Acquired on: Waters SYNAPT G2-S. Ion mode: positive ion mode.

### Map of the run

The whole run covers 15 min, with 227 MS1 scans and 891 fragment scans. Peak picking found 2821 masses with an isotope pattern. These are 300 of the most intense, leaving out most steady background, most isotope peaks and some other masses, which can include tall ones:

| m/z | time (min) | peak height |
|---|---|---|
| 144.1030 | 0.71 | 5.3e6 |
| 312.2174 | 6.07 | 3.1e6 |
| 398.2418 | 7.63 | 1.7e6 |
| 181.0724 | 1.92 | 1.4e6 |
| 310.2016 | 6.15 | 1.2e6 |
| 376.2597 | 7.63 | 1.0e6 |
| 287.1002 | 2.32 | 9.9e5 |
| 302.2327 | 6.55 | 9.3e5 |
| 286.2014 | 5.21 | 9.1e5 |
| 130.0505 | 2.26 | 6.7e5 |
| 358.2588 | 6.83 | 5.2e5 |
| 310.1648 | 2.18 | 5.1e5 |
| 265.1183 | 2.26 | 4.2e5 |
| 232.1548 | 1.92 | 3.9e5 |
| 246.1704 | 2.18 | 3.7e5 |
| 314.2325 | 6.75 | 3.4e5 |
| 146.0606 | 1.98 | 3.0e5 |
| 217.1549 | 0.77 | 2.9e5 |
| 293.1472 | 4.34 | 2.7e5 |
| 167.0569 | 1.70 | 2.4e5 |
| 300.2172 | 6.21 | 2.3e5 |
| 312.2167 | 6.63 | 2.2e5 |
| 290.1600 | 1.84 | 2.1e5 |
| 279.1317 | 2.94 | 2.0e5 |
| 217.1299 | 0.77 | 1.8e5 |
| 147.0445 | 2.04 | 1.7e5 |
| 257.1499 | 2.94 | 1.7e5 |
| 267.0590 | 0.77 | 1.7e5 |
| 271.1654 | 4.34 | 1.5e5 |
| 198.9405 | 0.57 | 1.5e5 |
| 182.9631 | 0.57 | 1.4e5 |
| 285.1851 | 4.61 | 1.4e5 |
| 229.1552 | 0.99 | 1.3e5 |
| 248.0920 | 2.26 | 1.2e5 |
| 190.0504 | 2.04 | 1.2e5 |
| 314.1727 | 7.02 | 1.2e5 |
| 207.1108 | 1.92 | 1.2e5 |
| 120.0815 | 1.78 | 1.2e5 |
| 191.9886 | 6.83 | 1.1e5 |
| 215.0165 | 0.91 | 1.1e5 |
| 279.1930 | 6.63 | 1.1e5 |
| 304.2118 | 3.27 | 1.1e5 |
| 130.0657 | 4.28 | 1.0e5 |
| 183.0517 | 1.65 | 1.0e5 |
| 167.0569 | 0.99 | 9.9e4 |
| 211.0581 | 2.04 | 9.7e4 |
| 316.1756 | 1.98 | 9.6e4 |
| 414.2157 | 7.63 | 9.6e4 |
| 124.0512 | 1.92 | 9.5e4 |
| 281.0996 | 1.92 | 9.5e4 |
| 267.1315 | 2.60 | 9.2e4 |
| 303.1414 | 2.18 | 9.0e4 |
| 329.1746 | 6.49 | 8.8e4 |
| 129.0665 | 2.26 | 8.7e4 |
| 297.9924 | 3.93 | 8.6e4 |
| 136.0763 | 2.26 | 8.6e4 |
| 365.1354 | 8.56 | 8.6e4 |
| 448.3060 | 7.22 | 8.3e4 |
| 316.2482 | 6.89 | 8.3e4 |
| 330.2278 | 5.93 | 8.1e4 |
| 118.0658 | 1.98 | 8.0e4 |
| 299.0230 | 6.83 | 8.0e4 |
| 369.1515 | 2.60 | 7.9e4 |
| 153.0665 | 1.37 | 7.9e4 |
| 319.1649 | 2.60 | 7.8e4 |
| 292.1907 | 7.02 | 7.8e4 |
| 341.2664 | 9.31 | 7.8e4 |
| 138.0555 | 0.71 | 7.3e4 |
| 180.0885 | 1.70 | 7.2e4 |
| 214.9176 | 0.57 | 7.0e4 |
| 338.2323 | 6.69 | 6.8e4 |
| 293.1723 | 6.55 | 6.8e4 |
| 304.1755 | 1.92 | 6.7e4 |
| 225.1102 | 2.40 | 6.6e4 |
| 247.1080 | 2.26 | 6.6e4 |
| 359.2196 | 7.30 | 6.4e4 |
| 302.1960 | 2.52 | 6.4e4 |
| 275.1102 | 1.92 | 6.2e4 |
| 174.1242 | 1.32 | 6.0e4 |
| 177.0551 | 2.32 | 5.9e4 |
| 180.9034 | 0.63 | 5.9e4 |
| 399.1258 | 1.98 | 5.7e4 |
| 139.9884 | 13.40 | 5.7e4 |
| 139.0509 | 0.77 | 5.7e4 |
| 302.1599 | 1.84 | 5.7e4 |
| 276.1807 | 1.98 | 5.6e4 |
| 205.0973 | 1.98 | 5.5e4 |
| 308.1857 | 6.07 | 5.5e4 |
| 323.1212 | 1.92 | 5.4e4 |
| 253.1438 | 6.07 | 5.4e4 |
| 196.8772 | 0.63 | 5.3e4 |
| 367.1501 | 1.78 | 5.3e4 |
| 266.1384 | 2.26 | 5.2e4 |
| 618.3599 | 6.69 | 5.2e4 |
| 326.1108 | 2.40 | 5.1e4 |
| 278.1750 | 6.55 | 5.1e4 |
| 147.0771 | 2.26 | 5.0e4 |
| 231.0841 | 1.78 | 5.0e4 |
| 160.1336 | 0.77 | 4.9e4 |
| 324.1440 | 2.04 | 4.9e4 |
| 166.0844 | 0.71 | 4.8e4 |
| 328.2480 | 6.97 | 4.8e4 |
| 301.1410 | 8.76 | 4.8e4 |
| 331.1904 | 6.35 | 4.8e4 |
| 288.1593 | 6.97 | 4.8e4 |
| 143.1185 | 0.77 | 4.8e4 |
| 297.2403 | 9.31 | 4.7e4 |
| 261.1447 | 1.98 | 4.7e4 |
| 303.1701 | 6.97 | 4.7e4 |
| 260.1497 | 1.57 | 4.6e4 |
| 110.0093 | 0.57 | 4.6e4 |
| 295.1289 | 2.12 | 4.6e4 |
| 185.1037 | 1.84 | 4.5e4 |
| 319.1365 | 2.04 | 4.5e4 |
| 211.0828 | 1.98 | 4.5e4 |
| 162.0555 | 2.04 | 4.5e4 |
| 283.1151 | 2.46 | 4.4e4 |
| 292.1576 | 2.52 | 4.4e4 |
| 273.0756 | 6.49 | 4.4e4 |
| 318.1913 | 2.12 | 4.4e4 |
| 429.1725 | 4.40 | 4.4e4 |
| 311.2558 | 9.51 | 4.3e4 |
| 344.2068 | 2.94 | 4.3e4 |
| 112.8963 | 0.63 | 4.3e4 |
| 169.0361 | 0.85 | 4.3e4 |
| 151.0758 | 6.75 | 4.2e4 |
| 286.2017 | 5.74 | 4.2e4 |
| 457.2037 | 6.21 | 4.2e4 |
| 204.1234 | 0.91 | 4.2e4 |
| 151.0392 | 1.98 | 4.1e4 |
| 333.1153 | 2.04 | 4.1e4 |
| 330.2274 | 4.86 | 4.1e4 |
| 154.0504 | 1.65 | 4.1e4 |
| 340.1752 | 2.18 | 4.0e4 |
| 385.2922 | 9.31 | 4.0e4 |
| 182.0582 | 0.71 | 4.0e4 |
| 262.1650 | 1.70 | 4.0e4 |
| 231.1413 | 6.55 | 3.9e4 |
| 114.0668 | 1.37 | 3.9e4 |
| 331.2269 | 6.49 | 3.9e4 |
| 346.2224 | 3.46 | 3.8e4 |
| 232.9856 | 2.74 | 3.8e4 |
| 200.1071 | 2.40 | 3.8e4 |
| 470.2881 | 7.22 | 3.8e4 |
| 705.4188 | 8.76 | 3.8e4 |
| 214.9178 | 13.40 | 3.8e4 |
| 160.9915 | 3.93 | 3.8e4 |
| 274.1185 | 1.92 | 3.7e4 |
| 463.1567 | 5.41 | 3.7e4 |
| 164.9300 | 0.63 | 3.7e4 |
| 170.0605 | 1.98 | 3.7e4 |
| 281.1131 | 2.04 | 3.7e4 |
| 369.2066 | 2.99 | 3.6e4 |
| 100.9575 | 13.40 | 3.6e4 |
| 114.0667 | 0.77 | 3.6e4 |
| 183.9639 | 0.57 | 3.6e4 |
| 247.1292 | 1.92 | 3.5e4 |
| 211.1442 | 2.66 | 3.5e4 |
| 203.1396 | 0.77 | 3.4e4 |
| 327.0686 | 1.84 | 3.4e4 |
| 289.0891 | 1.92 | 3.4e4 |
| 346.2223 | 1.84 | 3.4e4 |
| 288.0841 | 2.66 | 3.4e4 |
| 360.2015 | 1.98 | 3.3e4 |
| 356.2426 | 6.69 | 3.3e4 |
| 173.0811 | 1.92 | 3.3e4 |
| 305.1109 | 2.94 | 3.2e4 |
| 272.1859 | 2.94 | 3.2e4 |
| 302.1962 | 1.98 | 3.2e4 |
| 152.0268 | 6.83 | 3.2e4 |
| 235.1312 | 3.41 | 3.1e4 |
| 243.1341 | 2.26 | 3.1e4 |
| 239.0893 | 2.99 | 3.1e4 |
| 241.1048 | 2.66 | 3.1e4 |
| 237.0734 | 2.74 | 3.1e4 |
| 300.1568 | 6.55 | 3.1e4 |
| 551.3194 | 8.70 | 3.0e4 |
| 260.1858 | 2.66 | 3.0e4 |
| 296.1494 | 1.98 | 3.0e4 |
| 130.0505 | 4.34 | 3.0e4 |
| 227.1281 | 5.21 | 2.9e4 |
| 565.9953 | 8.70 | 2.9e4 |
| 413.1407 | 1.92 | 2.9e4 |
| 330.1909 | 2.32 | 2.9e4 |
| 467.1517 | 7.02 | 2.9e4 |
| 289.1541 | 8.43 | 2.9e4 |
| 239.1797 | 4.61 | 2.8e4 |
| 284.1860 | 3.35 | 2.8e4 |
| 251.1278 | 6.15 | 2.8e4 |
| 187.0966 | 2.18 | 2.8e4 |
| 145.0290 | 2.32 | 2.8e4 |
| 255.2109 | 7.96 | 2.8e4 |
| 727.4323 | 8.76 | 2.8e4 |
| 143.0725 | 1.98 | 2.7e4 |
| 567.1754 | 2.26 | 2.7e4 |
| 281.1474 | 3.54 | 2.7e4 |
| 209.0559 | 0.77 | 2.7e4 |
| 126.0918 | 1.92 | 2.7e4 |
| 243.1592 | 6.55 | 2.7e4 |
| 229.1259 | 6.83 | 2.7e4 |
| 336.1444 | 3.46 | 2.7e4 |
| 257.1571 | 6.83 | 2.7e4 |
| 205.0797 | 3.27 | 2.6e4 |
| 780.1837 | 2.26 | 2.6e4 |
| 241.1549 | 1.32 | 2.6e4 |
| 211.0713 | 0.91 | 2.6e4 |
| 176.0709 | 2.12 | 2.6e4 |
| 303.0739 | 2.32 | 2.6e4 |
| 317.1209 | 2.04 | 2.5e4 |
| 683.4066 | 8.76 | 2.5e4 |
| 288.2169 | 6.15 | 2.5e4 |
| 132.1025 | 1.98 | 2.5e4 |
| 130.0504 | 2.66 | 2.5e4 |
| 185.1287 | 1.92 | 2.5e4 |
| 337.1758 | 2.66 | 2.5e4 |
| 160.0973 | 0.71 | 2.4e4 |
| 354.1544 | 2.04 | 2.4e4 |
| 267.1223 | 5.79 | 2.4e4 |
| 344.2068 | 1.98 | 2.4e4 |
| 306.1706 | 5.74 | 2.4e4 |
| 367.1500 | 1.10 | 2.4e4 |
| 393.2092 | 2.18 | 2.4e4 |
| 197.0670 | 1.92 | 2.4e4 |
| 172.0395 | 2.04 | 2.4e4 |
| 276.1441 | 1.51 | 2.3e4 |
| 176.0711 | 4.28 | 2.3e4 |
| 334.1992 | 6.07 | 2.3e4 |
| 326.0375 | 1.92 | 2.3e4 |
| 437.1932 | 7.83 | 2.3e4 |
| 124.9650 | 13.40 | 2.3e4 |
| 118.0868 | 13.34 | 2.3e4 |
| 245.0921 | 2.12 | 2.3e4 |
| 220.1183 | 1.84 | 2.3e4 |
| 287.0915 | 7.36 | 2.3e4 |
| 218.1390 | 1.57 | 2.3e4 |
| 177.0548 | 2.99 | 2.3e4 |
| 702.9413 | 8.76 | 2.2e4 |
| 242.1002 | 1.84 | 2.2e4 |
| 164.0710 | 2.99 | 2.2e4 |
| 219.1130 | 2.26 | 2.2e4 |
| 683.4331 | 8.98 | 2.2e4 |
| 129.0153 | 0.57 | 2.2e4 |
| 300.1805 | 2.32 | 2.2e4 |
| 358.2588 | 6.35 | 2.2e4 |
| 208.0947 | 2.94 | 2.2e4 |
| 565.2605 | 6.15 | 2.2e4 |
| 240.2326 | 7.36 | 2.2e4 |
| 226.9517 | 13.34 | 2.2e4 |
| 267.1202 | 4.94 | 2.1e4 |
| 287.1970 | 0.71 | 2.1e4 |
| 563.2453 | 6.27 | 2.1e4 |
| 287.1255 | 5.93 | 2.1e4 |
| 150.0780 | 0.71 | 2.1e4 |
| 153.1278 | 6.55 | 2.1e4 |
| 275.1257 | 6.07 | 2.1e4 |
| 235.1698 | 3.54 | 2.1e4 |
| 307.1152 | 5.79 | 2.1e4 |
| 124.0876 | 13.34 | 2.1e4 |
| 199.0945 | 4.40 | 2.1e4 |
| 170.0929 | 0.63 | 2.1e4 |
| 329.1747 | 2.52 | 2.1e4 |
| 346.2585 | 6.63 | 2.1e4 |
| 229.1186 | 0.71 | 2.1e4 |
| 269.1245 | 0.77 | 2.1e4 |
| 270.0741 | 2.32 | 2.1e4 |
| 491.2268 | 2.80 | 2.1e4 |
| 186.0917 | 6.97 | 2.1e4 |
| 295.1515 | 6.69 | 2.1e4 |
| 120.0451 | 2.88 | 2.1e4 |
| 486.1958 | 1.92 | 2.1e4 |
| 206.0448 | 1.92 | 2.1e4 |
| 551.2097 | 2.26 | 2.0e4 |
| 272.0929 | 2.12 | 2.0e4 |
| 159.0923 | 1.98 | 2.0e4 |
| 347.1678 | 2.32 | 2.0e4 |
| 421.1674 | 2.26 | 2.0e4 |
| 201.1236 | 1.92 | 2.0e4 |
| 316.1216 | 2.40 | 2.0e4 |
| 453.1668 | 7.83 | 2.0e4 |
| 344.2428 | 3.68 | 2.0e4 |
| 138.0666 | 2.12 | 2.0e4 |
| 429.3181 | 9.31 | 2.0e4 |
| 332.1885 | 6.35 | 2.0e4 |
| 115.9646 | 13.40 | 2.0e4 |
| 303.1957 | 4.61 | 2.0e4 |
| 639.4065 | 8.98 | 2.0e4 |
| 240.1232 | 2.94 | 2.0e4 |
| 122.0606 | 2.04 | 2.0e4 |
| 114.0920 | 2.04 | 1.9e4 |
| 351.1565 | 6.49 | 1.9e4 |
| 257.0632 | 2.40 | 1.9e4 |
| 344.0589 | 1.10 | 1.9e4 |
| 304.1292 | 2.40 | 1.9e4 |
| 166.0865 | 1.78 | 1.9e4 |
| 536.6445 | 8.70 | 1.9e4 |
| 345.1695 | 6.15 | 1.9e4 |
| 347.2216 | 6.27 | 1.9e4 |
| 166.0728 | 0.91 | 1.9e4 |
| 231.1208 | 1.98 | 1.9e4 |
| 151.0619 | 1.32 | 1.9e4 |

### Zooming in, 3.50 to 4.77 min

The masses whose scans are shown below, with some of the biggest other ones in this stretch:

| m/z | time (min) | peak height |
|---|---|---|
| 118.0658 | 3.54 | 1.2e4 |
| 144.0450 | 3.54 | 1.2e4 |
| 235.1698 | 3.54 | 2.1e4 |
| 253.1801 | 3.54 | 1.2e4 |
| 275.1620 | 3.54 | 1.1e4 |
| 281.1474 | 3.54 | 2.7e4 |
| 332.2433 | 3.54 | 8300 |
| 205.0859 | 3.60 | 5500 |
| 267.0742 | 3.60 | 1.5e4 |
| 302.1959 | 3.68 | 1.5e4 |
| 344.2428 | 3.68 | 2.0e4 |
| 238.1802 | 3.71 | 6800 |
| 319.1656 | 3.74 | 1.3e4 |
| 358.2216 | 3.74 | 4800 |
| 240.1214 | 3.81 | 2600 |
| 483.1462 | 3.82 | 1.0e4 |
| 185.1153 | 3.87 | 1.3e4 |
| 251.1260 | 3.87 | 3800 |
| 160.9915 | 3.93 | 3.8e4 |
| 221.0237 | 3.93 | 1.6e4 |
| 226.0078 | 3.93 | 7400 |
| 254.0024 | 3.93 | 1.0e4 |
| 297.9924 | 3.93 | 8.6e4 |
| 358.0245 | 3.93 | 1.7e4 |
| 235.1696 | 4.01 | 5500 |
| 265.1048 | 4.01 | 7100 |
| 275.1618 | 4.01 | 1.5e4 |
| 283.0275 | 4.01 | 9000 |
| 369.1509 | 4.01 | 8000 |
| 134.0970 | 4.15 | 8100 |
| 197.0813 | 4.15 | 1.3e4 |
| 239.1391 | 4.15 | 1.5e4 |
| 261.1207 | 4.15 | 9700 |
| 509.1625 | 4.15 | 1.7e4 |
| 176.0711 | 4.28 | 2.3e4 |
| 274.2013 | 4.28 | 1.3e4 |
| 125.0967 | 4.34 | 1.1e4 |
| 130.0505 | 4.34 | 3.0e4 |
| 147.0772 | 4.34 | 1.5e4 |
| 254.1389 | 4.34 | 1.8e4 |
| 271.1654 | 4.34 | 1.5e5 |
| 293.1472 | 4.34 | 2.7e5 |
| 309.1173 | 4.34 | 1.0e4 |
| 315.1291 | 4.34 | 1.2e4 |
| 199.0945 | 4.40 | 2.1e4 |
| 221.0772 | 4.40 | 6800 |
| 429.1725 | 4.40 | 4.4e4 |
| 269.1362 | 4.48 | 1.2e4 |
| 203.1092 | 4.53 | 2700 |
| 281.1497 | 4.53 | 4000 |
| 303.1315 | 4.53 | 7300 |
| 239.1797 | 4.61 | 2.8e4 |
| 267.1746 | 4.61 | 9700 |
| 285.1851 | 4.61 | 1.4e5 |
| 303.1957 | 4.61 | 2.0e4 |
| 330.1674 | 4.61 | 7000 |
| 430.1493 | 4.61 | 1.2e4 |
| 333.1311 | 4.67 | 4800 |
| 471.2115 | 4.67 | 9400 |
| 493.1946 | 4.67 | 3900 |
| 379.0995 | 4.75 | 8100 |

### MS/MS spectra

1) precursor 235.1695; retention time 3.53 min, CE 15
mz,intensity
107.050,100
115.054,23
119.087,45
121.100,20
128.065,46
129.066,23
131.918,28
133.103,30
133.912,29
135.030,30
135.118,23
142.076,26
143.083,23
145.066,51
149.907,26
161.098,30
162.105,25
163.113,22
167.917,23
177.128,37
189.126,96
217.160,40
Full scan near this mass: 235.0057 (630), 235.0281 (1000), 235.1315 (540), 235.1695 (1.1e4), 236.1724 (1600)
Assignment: Composition C15H23O2+; not identified further. Some main peaks are unassigned, so the spectrum may be mixed.

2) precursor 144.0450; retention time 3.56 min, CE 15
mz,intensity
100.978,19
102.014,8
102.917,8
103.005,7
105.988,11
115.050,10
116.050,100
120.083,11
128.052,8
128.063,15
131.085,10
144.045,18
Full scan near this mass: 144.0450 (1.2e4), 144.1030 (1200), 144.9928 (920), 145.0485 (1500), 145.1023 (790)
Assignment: Tentative formulas, best first: C9H6NO+, score 0.43. Neutral losses: CO to 116.050. Fragments with one fitting formula: 116.050 C8H6N+.

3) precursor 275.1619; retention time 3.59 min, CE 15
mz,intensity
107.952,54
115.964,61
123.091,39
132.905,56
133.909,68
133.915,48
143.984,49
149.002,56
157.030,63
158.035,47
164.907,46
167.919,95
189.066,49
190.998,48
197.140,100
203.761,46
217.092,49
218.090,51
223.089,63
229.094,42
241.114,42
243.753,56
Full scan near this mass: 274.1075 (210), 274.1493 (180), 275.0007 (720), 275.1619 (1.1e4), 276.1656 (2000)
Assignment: Composition C15H24NaO3+; not identified further. This ion alone may not settle the call. Some main peaks are unassigned, so the spectrum may be mixed.

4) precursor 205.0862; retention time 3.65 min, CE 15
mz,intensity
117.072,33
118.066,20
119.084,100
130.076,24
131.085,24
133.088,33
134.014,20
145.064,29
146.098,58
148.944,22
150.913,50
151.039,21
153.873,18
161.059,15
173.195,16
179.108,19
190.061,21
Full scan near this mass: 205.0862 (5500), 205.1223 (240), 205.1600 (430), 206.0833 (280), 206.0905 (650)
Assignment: Tentative composition C12H13O3+. Some main peaks are unassigned, so the spectrum may be mixed.

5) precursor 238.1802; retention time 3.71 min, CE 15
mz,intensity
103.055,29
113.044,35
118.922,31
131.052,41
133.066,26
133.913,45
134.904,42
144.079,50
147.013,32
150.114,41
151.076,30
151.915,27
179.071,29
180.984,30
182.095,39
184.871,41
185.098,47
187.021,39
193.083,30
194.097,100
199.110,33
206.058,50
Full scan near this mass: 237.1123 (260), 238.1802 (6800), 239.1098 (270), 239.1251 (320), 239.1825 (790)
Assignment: Tentative composition C14H24NO2+. A better scan would help confirm this. Some main peaks are unassigned, so the spectrum may be mixed.

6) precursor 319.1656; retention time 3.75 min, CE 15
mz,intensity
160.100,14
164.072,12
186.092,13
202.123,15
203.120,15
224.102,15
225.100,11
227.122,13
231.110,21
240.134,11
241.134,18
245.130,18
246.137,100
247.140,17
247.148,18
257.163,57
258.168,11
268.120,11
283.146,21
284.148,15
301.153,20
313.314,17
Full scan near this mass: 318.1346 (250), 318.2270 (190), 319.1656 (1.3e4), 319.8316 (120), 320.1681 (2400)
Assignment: Tentative composition C17H23N2O4+. A better scan would help confirm this. Confidence 0.68.
Assigned peaks: 301.153 = C17H21N2O3+ (H2O lost); 283.146 = C17H19N2O2+ (2 H2O lost); 257.163 = C16H21N2O+ (CH2O3 lost); 245.130 = C14H17N2O2+ (C3H6O2 lost); 241.134 = C15H17N2O+ (C2H6O3 lost); 203.120 = C12H15N2O+; 202.123 = C13H16NO+; 186.092 = C12H12NO+; 164.072 = C9H10NO2+

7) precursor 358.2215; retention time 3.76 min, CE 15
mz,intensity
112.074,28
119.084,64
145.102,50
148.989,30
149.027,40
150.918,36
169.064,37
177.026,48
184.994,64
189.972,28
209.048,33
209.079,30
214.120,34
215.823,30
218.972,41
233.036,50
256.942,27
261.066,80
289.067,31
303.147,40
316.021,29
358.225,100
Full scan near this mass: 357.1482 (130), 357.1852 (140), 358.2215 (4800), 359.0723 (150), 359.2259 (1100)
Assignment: Fragments with one fitting formula: 145.102 C11H13+.

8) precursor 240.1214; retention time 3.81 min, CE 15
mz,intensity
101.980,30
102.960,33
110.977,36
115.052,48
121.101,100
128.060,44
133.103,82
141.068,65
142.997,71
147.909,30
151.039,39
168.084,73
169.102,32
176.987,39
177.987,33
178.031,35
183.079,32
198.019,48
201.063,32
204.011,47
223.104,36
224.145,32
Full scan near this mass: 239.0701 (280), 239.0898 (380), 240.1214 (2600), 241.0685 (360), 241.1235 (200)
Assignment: No annotation.

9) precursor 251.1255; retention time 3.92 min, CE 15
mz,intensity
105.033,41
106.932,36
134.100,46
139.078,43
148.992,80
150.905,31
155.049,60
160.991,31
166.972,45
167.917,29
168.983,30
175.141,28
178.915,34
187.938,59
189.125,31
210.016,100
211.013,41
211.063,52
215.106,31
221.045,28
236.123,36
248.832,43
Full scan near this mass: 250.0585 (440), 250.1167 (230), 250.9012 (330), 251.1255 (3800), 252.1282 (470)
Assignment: Tentative composition C14H19O4+. May be an in-source fragment. Some main peaks are unassigned, so the spectrum may be mixed.

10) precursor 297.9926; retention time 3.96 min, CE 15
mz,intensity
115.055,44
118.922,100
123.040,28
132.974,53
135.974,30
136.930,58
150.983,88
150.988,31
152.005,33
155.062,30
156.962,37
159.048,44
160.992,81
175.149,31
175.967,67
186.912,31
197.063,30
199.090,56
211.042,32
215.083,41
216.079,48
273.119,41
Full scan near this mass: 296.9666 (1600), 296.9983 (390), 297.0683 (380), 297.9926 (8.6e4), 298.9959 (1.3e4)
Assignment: Unknown.

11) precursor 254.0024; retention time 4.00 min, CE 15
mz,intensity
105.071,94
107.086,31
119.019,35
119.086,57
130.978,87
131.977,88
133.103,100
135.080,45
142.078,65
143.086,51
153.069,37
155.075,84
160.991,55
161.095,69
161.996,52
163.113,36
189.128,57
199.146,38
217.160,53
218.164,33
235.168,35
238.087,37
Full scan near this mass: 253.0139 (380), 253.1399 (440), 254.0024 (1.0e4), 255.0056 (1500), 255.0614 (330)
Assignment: Unassigned.

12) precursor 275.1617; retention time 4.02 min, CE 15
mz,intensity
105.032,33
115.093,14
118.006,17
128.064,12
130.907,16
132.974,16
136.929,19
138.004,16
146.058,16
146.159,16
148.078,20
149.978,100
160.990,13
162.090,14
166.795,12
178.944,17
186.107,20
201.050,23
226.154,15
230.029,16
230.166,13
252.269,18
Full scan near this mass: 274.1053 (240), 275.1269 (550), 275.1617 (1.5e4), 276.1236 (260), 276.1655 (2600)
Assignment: Not annotated.

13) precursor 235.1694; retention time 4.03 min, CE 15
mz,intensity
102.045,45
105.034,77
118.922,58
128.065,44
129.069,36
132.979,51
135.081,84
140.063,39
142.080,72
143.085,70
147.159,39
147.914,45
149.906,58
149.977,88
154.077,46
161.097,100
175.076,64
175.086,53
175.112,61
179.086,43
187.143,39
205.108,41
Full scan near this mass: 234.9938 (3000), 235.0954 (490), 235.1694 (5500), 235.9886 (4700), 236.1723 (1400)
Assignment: Tentative composition C15H23O2+. Some main peaks are unassigned, so the spectrum may be mixed. The spectrum may be mixed.

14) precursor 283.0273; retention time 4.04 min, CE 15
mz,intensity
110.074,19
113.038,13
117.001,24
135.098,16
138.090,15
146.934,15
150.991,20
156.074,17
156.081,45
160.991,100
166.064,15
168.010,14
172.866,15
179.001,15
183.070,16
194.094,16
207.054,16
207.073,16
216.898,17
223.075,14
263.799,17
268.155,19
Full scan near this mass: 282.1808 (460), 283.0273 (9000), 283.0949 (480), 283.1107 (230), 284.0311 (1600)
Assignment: Not annotated.

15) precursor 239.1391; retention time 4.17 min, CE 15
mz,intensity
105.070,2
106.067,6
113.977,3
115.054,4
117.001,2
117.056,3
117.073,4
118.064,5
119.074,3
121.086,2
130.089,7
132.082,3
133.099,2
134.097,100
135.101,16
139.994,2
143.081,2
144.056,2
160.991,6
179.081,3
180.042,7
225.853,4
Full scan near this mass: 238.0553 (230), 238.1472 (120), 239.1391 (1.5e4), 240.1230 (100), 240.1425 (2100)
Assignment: C12H19N2O3+; most likely C12H18N2O3 as [M+H]+. No structure assigned. Confidence 0.91. Class: Carboxylic acids and derivatives.
Structure candidates for C12H18N2O3 [M+H]+, most likely first: CC(=O)NC(CCCCn1cccc1)C(=O)O (in silico): 0.21; not listed: 0.79
Assigned peaks: 134.097 = C9H12N+; 118.064 = C8H8N+; 115.054 = C9H7+; 106.067 = C7H8N+

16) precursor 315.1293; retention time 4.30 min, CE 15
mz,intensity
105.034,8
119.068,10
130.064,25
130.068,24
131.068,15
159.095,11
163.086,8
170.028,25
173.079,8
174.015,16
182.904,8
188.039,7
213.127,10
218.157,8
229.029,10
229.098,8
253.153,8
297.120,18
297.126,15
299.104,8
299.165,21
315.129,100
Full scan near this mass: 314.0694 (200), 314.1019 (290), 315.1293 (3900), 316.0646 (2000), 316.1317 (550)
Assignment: Neutral losses: H2O to 297.120.

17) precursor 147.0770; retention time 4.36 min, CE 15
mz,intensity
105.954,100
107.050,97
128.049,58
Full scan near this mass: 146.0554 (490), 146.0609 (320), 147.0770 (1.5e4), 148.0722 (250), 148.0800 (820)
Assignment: Tentative composition C5H11N2O3+. May be an in-source fragment. Some main peaks are unassigned, so the spectrum may be mixed.

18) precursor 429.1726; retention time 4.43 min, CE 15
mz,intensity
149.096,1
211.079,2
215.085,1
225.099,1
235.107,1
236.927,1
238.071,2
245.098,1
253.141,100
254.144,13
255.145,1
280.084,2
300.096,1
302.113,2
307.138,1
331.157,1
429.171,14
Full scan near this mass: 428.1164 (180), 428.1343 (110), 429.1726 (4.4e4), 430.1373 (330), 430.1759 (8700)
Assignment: Composition C18H30NaO10+; not identified further. Confidence 0.98.
Assigned peaks: 429.171 = C18H30NaO10+ precursor; 253.141 = C12H22NaO4+

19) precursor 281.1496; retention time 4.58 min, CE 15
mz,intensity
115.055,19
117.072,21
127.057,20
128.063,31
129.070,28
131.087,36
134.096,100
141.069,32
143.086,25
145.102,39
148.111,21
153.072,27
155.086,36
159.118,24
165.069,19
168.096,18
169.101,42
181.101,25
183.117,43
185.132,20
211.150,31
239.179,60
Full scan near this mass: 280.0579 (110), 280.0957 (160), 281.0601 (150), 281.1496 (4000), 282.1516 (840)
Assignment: Tentative composition C14H21N2O4+. A better scan would help confirm this. Confidence 0.82.
Assigned peaks: 169.101 = C13H13+; 165.069 = C13H9+; 159.118 = C12H15+; 155.086 = C12H11+; 145.102 = C11H13+; 143.086 = C11H11+; 141.069 = C11H9+; 134.096 = C9H12N+; 131.087 = C10H11+; 129.070 = C10H9+; 115.055 = C9H7+

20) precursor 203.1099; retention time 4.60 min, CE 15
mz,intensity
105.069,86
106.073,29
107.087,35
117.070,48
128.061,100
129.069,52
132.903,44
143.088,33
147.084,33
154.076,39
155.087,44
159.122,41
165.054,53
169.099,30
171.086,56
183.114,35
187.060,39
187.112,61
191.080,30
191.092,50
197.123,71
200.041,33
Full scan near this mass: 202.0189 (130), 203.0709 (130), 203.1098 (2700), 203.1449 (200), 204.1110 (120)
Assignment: Neutral losses: C2H4O2 to 143.088.

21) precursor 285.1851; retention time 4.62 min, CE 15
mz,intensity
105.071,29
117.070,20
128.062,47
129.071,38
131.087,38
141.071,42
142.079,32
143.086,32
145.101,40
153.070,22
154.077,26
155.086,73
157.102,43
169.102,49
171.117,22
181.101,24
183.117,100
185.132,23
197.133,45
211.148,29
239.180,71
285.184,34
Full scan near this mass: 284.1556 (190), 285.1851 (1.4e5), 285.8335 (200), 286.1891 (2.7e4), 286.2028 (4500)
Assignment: Composition C19H25O2+; not identified further. Confidence 1.00.
Assigned peaks: 285.184 = C19H25O2+ precursor; 239.180 = C18H23+ (CH2O2 lost); 211.148 = C16H19+ (C3H6O2 lost); 197.133 = C15H17+ (C4H8O2 lost); 185.132 = C14H17+; 183.117 = C14H15+; 181.101 = C14H13+; 171.117 = C13H15+; 169.102 = C13H13+; 157.102 = C12H13+; 155.086 = C12H11+; 153.070 = C12H9+; 145.101 = C11H13+; 143.086 = C11H11+; 141.071 = C11H9+; 131.087 = C10H11+; 129.071 = C10H9+; 117.070 = C9H9+; 105.071 = C8H9+

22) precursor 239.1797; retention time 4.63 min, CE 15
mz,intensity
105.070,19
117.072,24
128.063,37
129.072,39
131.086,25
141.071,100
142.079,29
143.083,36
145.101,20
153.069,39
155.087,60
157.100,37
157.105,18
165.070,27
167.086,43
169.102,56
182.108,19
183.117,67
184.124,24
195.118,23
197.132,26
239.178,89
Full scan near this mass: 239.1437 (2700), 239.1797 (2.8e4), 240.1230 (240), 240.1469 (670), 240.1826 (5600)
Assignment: Comes out with scan 21, whose fragments include this mass, so it may be a piece broken off in the ion source. Without that clue: Tentative composition C18H23+. Confidence 0.63.
Assigned peaks: 239.178 = C18H23+ precursor; 197.132 = C15H17+ (C3H6 lost); 195.118 = C15H15+ (C3H8 lost); 183.117 = C14H15+ (C4H8 lost); 169.102 = C13H13+ (C5H10 lost); 167.086 = C13H11+ (C5H12 lost); 157.100 = C12H13+ (C6H10 lost); 155.087 = C12H11+ (C6H12 lost); 153.069 = C12H9+ (C6H14 lost); 145.101 = C11H13+ (C7H10 lost); 141.071 = C11H9+ (C7H14 lost); 131.086 = C10H11+; 105.070 = C8H9+

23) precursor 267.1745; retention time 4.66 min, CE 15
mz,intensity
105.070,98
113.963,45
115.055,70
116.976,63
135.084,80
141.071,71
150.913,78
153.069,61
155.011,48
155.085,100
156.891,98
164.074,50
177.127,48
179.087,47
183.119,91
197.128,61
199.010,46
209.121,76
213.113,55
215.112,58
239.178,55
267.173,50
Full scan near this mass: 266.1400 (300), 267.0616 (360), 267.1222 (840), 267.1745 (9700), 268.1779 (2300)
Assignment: Tentative composition C19H23O+. This ion alone may not settle the call. Some main peaks are unassigned, so the spectrum may be mixed.

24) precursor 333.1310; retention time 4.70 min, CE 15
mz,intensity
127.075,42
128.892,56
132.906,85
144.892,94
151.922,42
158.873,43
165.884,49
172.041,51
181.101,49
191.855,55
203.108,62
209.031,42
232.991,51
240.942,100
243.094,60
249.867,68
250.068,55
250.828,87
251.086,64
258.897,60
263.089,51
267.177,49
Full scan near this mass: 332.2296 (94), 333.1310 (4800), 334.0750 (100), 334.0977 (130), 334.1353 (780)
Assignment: Tentative composition C16H22NaO6+. This ion alone may not settle the call. Some main peaks are unassigned, so the spectrum may be mixed.

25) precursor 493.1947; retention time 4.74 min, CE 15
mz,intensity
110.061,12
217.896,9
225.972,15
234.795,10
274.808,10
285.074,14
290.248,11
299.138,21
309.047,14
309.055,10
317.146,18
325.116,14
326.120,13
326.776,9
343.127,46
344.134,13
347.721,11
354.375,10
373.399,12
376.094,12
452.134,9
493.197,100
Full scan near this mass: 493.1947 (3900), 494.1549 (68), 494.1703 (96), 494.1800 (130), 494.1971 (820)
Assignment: Fragments with one fitting formula: 110.061 C6H8NO+.

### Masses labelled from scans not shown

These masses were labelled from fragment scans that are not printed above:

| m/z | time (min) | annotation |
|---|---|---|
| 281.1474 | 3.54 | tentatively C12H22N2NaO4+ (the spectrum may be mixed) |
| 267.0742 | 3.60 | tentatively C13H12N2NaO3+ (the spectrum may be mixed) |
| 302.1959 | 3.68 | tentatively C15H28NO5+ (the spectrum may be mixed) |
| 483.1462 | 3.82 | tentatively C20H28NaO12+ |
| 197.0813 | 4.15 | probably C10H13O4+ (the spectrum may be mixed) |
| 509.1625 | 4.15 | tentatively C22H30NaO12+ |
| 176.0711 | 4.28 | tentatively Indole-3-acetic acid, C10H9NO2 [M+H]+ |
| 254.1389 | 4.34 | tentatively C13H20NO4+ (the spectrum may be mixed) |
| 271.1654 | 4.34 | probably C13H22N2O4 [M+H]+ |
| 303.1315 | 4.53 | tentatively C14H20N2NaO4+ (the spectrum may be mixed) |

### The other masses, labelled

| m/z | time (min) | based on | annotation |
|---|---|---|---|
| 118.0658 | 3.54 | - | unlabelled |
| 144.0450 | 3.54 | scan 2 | unlabelled |
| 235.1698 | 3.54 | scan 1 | probably C15H23O2+ (the spectrum may be mixed) |
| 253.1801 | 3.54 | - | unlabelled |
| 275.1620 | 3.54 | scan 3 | probably C15H24NaO3+ (the spectrum may be mixed) |
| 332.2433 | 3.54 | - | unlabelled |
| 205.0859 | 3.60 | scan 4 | tentatively C12H13O3+ (the spectrum may be mixed) |
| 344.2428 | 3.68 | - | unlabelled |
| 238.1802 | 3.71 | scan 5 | tentatively C14H24NO2+ (the spectrum may be mixed) |
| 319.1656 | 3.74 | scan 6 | tentatively C17H23N2O4+ |
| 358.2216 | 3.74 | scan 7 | unlabelled |
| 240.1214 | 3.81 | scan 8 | unlabelled |
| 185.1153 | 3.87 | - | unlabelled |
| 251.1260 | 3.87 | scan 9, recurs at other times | tentatively C14H19O4+ (the spectrum may be mixed) (perhaps background, or a peak's tail) |
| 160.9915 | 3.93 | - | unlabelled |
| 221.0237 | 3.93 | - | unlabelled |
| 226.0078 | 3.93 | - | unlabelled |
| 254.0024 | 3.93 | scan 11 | unlabelled |
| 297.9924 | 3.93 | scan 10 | unlabelled |
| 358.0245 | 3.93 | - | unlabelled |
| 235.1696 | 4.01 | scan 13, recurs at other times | tentatively C15H23O2+ (the spectrum may be mixed) (perhaps background, or a peak's tail) |
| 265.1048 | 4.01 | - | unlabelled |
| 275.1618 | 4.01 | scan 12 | unlabelled |
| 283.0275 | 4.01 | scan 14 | unlabelled |
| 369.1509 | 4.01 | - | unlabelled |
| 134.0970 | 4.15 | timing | probably an in-source fragment of the molecule that gives 239.1391 (C12H18N2O3) |
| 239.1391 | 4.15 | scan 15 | probably C12H18N2O3 [M+H]+ |
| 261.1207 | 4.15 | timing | probably [M+Na]+ of the molecule that gives 239.1391 (C12H18N2O3) |
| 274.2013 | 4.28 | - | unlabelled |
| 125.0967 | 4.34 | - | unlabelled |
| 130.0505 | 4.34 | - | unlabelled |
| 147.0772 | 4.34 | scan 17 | tentatively C5H11N2O3+ (the spectrum may be mixed) |
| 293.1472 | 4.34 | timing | probably [M+Na]+ of the molecule that gives 271.1654 (C13H22N2O4) |
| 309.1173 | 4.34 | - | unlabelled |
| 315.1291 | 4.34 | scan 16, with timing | probably [M+2Na-H]+ of the molecule that gives 271.1654 (C13H22N2O4) |
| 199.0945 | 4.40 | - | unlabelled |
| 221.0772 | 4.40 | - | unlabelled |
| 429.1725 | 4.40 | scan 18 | C18H30NaO10+ |
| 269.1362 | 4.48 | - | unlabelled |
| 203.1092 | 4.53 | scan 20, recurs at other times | unlabelled (perhaps background, or a peak's tail) |
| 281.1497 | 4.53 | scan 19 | tentatively C14H21N2O4+ |
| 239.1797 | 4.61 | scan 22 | tentatively C18H23+ |
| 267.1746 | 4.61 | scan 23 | tentatively C19H23O+ (the spectrum may be mixed) |
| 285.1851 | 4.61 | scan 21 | C19H25O2+ |
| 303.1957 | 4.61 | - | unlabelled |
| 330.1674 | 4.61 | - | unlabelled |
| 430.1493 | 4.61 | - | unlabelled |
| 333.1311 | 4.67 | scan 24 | tentatively C16H22NaO6+ (the spectrum may be mixed) |
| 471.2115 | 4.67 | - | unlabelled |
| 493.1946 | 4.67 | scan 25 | unlabelled |
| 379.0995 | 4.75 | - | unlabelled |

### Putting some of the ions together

- At 4.15 min, 3 masses probably come from one molecule, C12H18N2O3: 239.1391 [M+H]+, 261.1207 [M+Na]+ and 134.0970 fragment.
- At 4.34 min, 3 masses probably come from one molecule, C13H22N2O4: 271.1654 [M+H]+, 293.1472 [M+Na]+ and 315.1291 [M+2Na-H]+.